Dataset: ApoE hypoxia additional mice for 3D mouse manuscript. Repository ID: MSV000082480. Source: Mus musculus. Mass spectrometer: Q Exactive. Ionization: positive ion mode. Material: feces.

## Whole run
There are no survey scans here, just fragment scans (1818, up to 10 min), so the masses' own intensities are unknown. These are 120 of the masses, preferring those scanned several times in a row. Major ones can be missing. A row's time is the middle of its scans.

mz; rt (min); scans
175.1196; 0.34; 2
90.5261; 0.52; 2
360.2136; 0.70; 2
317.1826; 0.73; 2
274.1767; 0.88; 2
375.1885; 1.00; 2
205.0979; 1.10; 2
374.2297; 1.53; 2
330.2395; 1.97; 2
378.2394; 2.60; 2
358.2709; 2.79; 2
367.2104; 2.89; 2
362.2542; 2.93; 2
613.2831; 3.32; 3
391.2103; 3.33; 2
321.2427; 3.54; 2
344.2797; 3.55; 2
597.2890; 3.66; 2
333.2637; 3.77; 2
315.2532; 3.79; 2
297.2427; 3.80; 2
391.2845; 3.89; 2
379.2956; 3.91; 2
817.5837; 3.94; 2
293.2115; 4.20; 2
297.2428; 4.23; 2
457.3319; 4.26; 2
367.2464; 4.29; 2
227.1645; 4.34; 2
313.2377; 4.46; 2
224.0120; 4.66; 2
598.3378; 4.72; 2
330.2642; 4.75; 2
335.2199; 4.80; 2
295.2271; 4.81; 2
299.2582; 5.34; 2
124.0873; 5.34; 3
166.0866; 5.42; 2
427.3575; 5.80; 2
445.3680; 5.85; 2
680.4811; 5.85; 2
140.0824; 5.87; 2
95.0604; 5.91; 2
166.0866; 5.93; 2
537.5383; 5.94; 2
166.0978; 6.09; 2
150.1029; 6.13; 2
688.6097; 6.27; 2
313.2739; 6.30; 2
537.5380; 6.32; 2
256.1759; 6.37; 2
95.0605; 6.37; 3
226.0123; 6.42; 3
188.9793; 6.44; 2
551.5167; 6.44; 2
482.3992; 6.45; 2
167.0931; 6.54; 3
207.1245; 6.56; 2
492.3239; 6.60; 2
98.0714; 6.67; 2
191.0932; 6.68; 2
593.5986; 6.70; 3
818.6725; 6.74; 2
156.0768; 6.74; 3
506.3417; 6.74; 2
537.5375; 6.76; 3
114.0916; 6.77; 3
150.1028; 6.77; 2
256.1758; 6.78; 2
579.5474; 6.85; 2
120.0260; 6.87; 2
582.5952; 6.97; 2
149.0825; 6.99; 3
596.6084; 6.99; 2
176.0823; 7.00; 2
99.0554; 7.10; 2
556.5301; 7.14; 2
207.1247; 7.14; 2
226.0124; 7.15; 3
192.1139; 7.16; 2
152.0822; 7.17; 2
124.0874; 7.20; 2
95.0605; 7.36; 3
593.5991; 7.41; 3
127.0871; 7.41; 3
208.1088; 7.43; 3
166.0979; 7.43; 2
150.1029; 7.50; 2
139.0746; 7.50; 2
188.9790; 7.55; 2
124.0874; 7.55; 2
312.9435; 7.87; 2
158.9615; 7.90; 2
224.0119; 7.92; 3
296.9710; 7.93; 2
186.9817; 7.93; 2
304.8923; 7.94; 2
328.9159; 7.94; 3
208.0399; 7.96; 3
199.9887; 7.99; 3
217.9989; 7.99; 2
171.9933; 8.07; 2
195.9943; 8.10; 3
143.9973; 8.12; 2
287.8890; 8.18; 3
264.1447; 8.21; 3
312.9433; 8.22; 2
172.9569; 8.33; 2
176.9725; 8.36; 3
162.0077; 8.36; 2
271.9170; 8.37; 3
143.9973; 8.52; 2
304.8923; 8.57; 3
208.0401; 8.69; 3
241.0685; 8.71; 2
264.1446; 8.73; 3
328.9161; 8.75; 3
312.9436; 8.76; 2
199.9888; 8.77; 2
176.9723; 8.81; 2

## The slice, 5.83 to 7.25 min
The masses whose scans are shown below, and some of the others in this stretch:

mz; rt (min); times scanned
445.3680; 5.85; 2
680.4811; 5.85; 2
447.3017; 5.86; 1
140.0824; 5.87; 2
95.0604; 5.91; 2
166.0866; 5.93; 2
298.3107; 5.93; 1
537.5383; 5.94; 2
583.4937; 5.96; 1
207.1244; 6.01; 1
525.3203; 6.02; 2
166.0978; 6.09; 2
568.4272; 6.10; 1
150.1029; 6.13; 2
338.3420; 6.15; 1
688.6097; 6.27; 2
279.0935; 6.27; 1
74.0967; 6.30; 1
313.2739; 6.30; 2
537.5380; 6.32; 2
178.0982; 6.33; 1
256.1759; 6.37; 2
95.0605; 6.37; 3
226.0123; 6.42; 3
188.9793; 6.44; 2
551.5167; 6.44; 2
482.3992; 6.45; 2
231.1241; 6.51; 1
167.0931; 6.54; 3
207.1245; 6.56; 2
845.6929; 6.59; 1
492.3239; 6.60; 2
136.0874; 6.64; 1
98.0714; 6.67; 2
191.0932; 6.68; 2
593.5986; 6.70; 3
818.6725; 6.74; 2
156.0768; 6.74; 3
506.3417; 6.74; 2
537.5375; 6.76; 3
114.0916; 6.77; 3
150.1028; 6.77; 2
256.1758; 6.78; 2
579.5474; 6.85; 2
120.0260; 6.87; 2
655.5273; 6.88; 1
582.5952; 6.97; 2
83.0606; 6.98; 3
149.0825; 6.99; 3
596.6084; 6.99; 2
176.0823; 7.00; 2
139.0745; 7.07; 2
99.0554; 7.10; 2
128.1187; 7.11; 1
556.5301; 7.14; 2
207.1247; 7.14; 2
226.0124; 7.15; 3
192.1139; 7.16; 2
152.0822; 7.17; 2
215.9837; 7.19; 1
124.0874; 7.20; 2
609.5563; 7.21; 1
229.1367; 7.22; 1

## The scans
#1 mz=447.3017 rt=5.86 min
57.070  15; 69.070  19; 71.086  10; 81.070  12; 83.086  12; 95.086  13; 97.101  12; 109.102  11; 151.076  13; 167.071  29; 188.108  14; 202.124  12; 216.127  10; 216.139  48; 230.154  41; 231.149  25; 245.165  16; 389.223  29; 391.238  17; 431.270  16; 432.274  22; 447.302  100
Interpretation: Neutral losses: C4H8 to 391.238. By mass alone: 109.102 C8H13+, 97.101 C7H13+, 95.086 C7H11+, 83.086 C6H11+, 81.070 C6H9+, 71.086 C5H11+, 69.070 C5H9+, 57.070 C4H9+.

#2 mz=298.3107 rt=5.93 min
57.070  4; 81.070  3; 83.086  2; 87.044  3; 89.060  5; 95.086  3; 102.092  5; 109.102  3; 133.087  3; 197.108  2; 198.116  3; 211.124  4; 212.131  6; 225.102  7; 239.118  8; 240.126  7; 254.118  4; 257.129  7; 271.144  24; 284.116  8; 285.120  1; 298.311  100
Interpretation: Ion formula probably C19H40NO+. This scan alone may not settle the call.

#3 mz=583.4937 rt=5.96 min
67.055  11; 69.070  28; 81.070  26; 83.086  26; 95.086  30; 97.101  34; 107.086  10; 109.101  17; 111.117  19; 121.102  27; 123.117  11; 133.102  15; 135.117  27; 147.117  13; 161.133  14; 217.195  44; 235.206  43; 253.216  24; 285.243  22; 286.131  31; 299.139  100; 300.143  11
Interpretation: Ion formula probably C35H67O6+. This ion alone may not settle the call. Estimated probability 0.56.
Assigned peaks: 67.055 C5H7+ | 69.070 C5H9+ | 81.070 C6H9+ | 83.086 C6H11+ | 95.086 C7H11+ | 97.101 C7H13+ | 107.086 C8H11+ | 109.101 C8H13+ | 111.117 C8H15+ | 121.102 C9H13+ | 123.117 C9H15+ | 133.102 C10H13+ | 135.117 C10H15+ | 147.117 C11H15+ | 161.133 C12H17+ | 217.195 C16H25+ | 235.206 C16H27O+ | 253.216 C16H29O2+ | 285.243 C17H33O3+

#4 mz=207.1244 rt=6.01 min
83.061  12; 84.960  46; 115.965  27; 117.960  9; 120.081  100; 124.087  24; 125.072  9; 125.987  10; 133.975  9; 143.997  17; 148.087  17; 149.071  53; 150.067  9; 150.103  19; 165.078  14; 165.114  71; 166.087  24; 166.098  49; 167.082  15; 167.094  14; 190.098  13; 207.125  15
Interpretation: Ion formula probably C10H15N4O+. Estimated probability 0.50.
Assigned peaks: 83.061 C4H7N2+ | 120.081 C8H10N+ (loss of C2H5N3O) | 124.087 C6H10N3+ (loss of C4H5NO) | 125.072 C6H9N2O+ (loss of C4H6N2) | 148.087 C8H10N3+ (loss of C2H5NO) | 149.071 C8H9N2O+ (loss of C2H6N2) | 150.067 C7H8N3O+ (loss of C3H7N) | 150.103 C8H12N3+ (loss of C2H3NO) | 165.078 C7H9N4O+ (loss of C3H6) | 165.114 C8H13N4+ (loss of C2H2O) | 166.098 C8H12N3O+ (loss of C2H3N) | 167.094 C7H11N4O+ (loss of C3H4) | 190.098 C10H12N3O+ (loss of NH3) | 207.125 C10H15N4O+ (precursor)

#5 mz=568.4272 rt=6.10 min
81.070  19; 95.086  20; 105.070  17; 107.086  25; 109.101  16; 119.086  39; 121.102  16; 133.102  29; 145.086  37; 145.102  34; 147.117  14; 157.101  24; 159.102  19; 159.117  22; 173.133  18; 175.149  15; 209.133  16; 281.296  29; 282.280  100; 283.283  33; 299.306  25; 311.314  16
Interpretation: By mass alone: 173.133 C13H17+, 159.117 C12H15+, 159.102 C8H15O3+, 157.101 C12H13+, 147.117 C11H15+, 145.102 C11H13+, 145.086 C7H13O3+, 133.102 C10H13+, 121.102 C9H13+, 119.086 C9H11+, 109.101 C8H13+, 107.086 C8H11+, 105.070 C8H9+, 95.086 C7H11+, 81.070 C6H9+.

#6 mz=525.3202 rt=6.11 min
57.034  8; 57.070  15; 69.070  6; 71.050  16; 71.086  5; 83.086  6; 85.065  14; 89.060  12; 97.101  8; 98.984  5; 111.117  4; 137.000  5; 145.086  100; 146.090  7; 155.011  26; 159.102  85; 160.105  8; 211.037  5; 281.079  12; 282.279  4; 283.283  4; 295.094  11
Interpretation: Ion formula probably C25H50O9P+.
Assigned peaks: 57.034 C3H5O+ | 57.070 C4H9+ | 69.070 C5H9+ | 71.050 C4H7O+ | 71.086 C5H11+ | 83.086 C6H11+ | 85.065 C5H9O+ | 89.060 C4H9O2+ | 97.101 C7H13+ | 98.984 H4O4P+ | 111.117 C8H15+ | 137.000 C3H6O4P+ | 145.086 C7H13O3+ | 155.011 C3H8O5P+ | 159.102 C8H15O3+ | 211.037 C6H12O6P+ | 281.079 C10H18O7P+ | 295.094 C11H20O7P+

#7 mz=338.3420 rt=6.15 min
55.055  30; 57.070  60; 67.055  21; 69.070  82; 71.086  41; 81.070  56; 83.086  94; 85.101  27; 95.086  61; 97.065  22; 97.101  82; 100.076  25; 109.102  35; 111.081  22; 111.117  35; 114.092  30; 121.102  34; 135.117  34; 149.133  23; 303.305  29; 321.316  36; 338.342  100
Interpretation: Ion C22H44NO+, likely [M+H]+ of C22H43NO; structure open. Estimated probability 0.94. Class: Fatty Acyls.
Assigned peaks: 55.055 C4H7+ | 57.070 C4H9+ | 67.055 C5H7+ | 69.070 C5H9+ | 71.086 C5H11+ | 81.070 C6H9+ | 83.086 C6H11+ | 85.101 C6H13+ | 95.086 C7H11+ | 97.065 C6H9O+ | 97.101 C7H13+ | 100.076 C5H10NO+ | 109.102 C8H13+ | 111.081 C7H11O+ | 111.117 C8H15+ | 114.092 C6H12NO+ | 121.102 C9H13+ | 135.117 C10H15+ | 149.133 C11H17+ | 303.305 C22H39+ (loss of H2O + NH3) | 321.316 C22H41O+ (loss of NH3) | 338.342 C22H44NO+ (precursor)

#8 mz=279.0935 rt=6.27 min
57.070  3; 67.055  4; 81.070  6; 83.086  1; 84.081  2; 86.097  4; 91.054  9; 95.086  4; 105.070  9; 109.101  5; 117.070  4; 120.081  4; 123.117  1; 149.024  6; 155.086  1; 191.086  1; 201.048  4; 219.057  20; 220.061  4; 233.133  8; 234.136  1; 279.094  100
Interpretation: Neutral losses: C6H6 to 201.048. By mass alone: 120.081 C8H10N+, 95.086 C7H11+, 91.054 C7H7+, 86.097 C5H12N+, 84.081 C5H10N+, 83.086 C6H11+, 81.070 C6H9+, 67.055 C5H7+, 57.070 C4H9+. Possible markers: 120.081 (phenylalanine immonium), 91.054 (benzyl or tropylium), 86.097 (leucine or isoleucine immonium). Formula candidates: C14H13F2N2O2+, score 0.18.

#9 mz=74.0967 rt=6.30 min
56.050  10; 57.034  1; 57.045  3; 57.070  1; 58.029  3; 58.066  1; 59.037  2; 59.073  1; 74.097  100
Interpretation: Ion C4H12N+, likely [M+H]+ of C4H11N; structure open.

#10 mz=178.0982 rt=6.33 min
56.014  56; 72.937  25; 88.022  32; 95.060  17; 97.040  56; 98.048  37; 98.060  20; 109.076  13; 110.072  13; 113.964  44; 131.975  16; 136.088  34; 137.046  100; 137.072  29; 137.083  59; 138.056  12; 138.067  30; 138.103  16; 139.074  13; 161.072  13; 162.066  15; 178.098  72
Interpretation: Ion formula probably C9H12N3O+. This spectrum alone may not be enough to confirm it. Estimated probability 0.80.
Assigned peaks: 56.014 C2H2NO+ | 95.060 C5H7N2+ (loss of C4H5NO) | 97.040 C4H5N2O+ (loss of C5H7N) | 98.060 C5H8NO+ (loss of C4H4N2) | 109.076 C6H9N2+ (loss of C3H3NO) | 110.072 C5H8N3+ (loss of C4H4O) | 136.088 C7H10N3+ (loss of C2H2O) | 137.072 C7H9N2O+ (loss of C2H3N) | 138.067 C6H8N3O+ (loss of C3H4) | 139.074 C6H9N3O+• | 161.072 C9H9N2O+ (loss of NH3) | 162.066 C8H8N3O+ (loss of CH4) | 178.098 C9H12N3O+ (precursor)

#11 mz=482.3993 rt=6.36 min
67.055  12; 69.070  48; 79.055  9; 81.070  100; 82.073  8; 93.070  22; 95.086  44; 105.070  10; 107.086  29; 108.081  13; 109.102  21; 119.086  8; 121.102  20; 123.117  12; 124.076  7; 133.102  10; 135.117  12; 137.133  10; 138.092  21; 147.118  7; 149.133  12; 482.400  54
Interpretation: Formula candidates: C32H52NO2+, score 0.90. If C32H52NO2+: fragments: 149.133 C11H17+, 147.118 C11H15+, 138.092 C8H12NO+, 137.133 C10H17+, 135.117 C10H15+, 133.102 C10H13+, 124.076 C7H10NO+, 123.117 C9H15+, 121.102 C9H13+, 119.086 C9H11+, 109.102 C8H13+, 108.081 C7H10N+, 107.086 C8H11+, 105.070 C8H9+, 95.086 C7H11+, 93.070 C7H9+, 81.070 C6H9+, 79.055 C6H7+, 69.070 C5H9+, 67.055 C5H7+.

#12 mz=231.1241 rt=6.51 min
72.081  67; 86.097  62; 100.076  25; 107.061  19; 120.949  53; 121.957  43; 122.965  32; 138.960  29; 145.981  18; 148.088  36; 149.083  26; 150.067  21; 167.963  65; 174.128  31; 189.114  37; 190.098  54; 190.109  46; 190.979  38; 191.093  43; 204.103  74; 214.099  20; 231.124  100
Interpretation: Ion formula probably C12H15N4O+. This spectrum alone may not be enough to confirm it.

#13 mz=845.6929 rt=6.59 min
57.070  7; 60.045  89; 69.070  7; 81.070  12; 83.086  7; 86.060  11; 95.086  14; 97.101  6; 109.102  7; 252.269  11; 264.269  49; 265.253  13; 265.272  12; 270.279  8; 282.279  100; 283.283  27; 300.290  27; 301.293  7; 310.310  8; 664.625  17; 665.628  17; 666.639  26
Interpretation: Probably HexCer 42:1;O4, C48H93NO10, as [M+H]+. What was isolated is the M+1 isotope of that ion. Estimated probability 0.80.

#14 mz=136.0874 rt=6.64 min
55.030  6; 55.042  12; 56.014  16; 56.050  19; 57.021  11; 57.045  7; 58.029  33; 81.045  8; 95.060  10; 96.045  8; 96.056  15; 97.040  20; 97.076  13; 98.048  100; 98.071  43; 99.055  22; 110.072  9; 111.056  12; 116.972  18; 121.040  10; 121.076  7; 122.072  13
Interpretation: Ion formula probably C7H10N3+. This scan alone may not settle the call. Some main peaks are unassigned, so the spectrum may be mixed.

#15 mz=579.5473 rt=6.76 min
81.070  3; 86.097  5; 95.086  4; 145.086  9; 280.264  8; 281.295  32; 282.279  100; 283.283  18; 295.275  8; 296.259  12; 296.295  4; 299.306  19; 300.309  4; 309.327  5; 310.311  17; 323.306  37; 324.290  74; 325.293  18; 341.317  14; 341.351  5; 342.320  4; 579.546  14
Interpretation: Ion C36H71N2O3+, likely [M+H]+ of C36H70N2O3; structure open. Estimated probability 0.84.
Assigned peaks: 86.097 C5H12N+ | 145.086 C7H13O3+ | 280.264 C18H34NO+ | 281.295 C18H37N2+ | 282.279 C18H36NO+ | 295.275 C18H35N2O+ | 296.259 C18H34NO2+ | 296.295 C19H38NO+ | 299.306 C18H39N2O+ | 309.327 C20H41N2+ | 310.311 C20H40NO+ | 323.306 C20H39N2O+ | 324.290 C20H38NO2+ | 341.317 C20H41N2O2+ | 579.546 C36H71N2O3+ (precursor)
Ranked candidates for C36H70N2O3 [M+H]+: CCCCCCCCCCCCCCCC(=O)NCCN(C(C)=O)C(=O)CCCCCCCCCCCCCCC (in silico), p=0.13 | CCCCCCCCCCCCCCCC(=O)N(CCNC(C)=O)C(=O)CCCCCCCCCCCCCCC (in silico), p=0.03 | none of these, p=0.84

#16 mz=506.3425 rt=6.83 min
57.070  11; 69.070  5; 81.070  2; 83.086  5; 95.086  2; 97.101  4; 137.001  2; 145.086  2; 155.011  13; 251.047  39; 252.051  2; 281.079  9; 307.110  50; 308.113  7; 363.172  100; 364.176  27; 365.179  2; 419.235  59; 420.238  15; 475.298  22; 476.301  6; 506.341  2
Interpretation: By mass alone: 69.070 C5H9+, 57.070 C4H9+.

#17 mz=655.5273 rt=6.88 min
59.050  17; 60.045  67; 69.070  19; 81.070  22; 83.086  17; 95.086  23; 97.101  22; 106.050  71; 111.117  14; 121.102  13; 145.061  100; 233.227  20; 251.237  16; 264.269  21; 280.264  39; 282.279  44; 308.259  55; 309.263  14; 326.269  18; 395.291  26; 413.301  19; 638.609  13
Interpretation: Ion C37H71N2O7+, likely [M+H]+ of C37H70N2O7; structure open. Estimated probability 0.97.
Assigned peaks: 59.050 C3H7O+ | 60.045 C2H6NO+ | 69.070 C5H9+ | 81.070 C6H9+ | 83.086 C6H11+ | 95.086 C7H11+ | 97.101 C7H13+ | 106.050 C3H8NO3+ | 111.117 C8H15+ | 121.102 C9H13+ | 145.061 C5H9N2O3+ | 233.227 C17H29+ | 251.237 C17H31O+ | 264.269 C18H34N+ | 280.264 C18H34NO+ | 282.279 C18H36NO+ | 308.259 C19H34NO2+ | 326.269 C19H36NO3+ | 395.291 C22H39N2O4+ | 413.301 C22H41N2O5+

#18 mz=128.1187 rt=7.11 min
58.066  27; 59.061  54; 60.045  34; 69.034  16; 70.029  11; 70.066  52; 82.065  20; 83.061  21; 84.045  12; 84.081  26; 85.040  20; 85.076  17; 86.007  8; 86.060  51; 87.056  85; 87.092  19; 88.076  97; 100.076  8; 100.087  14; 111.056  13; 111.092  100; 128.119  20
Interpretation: Ion formula probably C6H14N3+. This ion alone may not settle the call. Estimated probability 0.81.
Assigned peaks: 58.066 C3H8N+ (loss of C3H6N2) | 59.061 C2H7N2+ (loss of C4H7N) | 70.066 C4H8N+ (loss of C2H6N2) | 82.065 C5H8N+ (loss of CH6N2) | 83.061 C4H7N2+ (loss of C2H7N) | 84.081 C5H10N+ (loss of CH4N2) | 85.076 C4H9N2+ (loss of C2H5N) | 87.092 C4H11N2+ (loss of C2H3N) | 100.087 C4H10N3+ (loss of C2H4) | 111.092 C6H11N2+ (loss of NH3) | 128.119 C6H14N3+ (precursor)

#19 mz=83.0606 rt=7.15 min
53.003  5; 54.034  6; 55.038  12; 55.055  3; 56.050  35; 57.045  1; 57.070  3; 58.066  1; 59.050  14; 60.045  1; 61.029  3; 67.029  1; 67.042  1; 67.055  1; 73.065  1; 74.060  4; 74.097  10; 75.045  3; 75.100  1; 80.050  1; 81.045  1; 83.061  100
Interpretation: Ion C4H7N2+, likely [M+H]+ of C4H6N2; structure open.

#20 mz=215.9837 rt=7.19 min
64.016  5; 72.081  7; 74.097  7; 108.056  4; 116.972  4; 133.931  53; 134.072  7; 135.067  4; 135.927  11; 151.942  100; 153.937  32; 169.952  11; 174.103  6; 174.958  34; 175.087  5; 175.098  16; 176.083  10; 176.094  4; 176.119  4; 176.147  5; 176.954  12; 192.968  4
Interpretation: Likely inorganic or metal-containing ion. Estimated probability 0.80.

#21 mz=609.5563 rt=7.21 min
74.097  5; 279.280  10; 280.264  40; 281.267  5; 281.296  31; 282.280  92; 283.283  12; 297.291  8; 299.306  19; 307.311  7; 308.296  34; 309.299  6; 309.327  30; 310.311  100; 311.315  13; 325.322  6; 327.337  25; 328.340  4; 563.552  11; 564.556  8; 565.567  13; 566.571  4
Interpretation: Ion formula probably C37H73N2O4+. Estimated probability 0.51.
Assigned peaks: 74.097 C4H12N+ | 279.280 C18H35N2+ | 280.264 C18H34NO+ | 281.296 C18H37N2+ | 282.280 C18H36NO+ | 297.291 C18H37N2O+ | 299.306 C18H39N2O+ | 307.311 C20H39N2+ | 308.296 C20H38NO+ | 309.327 C20H41N2+ | 310.311 C20H40NO+ | 325.322 C20H41N2O+ | 327.337 C20H43N2O+ | 563.552 C36H71N2O2+ (loss of CH2O2) | 565.567 C36H73N2O2+ (loss of CO2)

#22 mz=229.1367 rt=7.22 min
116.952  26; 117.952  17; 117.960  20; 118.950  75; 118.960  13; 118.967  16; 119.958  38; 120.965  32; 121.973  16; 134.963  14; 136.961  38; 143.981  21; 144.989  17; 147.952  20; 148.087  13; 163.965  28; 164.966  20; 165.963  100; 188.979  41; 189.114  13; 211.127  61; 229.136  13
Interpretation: Neutral losses: H2O to 211.127.

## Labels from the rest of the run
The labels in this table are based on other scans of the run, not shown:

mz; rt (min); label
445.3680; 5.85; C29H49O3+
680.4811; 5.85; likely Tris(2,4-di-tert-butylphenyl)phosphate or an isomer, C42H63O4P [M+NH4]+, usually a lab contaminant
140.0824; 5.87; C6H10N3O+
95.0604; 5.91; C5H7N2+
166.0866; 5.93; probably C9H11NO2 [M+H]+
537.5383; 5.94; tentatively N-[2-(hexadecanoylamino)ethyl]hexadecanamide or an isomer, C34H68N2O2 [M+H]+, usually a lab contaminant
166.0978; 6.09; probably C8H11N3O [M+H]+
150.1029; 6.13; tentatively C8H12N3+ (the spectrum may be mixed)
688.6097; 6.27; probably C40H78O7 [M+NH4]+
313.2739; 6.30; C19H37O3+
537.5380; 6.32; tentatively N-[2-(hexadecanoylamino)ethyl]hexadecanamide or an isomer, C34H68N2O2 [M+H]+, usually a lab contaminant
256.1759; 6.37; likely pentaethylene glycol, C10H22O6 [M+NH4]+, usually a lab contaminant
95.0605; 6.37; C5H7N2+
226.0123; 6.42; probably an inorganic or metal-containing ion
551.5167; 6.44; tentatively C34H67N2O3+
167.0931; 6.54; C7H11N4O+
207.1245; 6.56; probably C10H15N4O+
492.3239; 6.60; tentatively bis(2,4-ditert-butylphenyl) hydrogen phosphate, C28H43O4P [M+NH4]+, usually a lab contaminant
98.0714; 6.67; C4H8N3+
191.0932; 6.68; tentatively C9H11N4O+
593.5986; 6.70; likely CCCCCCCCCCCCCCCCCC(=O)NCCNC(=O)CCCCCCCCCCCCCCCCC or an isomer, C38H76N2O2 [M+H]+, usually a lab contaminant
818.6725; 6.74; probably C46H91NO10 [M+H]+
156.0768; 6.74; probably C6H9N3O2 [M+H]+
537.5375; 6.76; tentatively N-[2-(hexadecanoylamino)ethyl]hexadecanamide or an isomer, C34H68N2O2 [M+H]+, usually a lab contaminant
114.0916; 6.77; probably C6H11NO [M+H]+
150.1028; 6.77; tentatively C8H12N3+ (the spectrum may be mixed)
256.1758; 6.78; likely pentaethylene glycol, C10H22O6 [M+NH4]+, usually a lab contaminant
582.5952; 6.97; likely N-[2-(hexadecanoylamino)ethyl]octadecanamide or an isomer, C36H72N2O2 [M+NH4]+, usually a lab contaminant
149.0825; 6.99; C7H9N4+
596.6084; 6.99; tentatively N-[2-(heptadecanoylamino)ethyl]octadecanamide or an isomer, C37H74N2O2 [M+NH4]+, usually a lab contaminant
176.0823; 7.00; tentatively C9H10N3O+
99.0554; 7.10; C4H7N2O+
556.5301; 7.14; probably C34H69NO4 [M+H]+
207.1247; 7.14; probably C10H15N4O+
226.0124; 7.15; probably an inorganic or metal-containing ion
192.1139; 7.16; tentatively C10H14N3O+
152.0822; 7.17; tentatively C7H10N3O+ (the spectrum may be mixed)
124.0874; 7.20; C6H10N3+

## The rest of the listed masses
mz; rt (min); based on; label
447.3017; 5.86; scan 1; unknown
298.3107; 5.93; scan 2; tentatively C19H40NO+
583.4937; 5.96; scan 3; tentatively C35H67O6+
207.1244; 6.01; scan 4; tentatively C10H15N4O+
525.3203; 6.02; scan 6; tentatively C25H50O9P+
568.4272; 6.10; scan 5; unknown
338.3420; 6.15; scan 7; probably C22H43NO [M+H]+
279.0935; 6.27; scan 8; unknown
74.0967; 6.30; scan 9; probably C4H11N [M+H]+
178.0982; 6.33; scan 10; tentatively C9H12N3O+
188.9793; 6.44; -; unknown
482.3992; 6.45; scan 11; unknown
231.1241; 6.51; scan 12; tentatively C12H15N4O+
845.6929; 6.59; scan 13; perhaps an isotope peak of C48H94NO10+
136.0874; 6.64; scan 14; tentatively C7H10N3+ (the spectrum may be mixed)
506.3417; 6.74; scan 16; unknown
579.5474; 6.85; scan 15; probably C36H70N2O3 [M+H]+
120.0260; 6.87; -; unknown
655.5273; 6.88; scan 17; probably C37H70N2O7 [M+H]+
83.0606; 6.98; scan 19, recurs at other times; probably C4H6N2 [M+H]+ (perhaps background, or a peak's tail)
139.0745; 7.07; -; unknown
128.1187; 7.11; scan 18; tentatively C6H14N3+
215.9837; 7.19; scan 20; probably an inorganic or metal-containing ion
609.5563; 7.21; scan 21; tentatively C37H73N2O4+
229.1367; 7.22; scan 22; unknown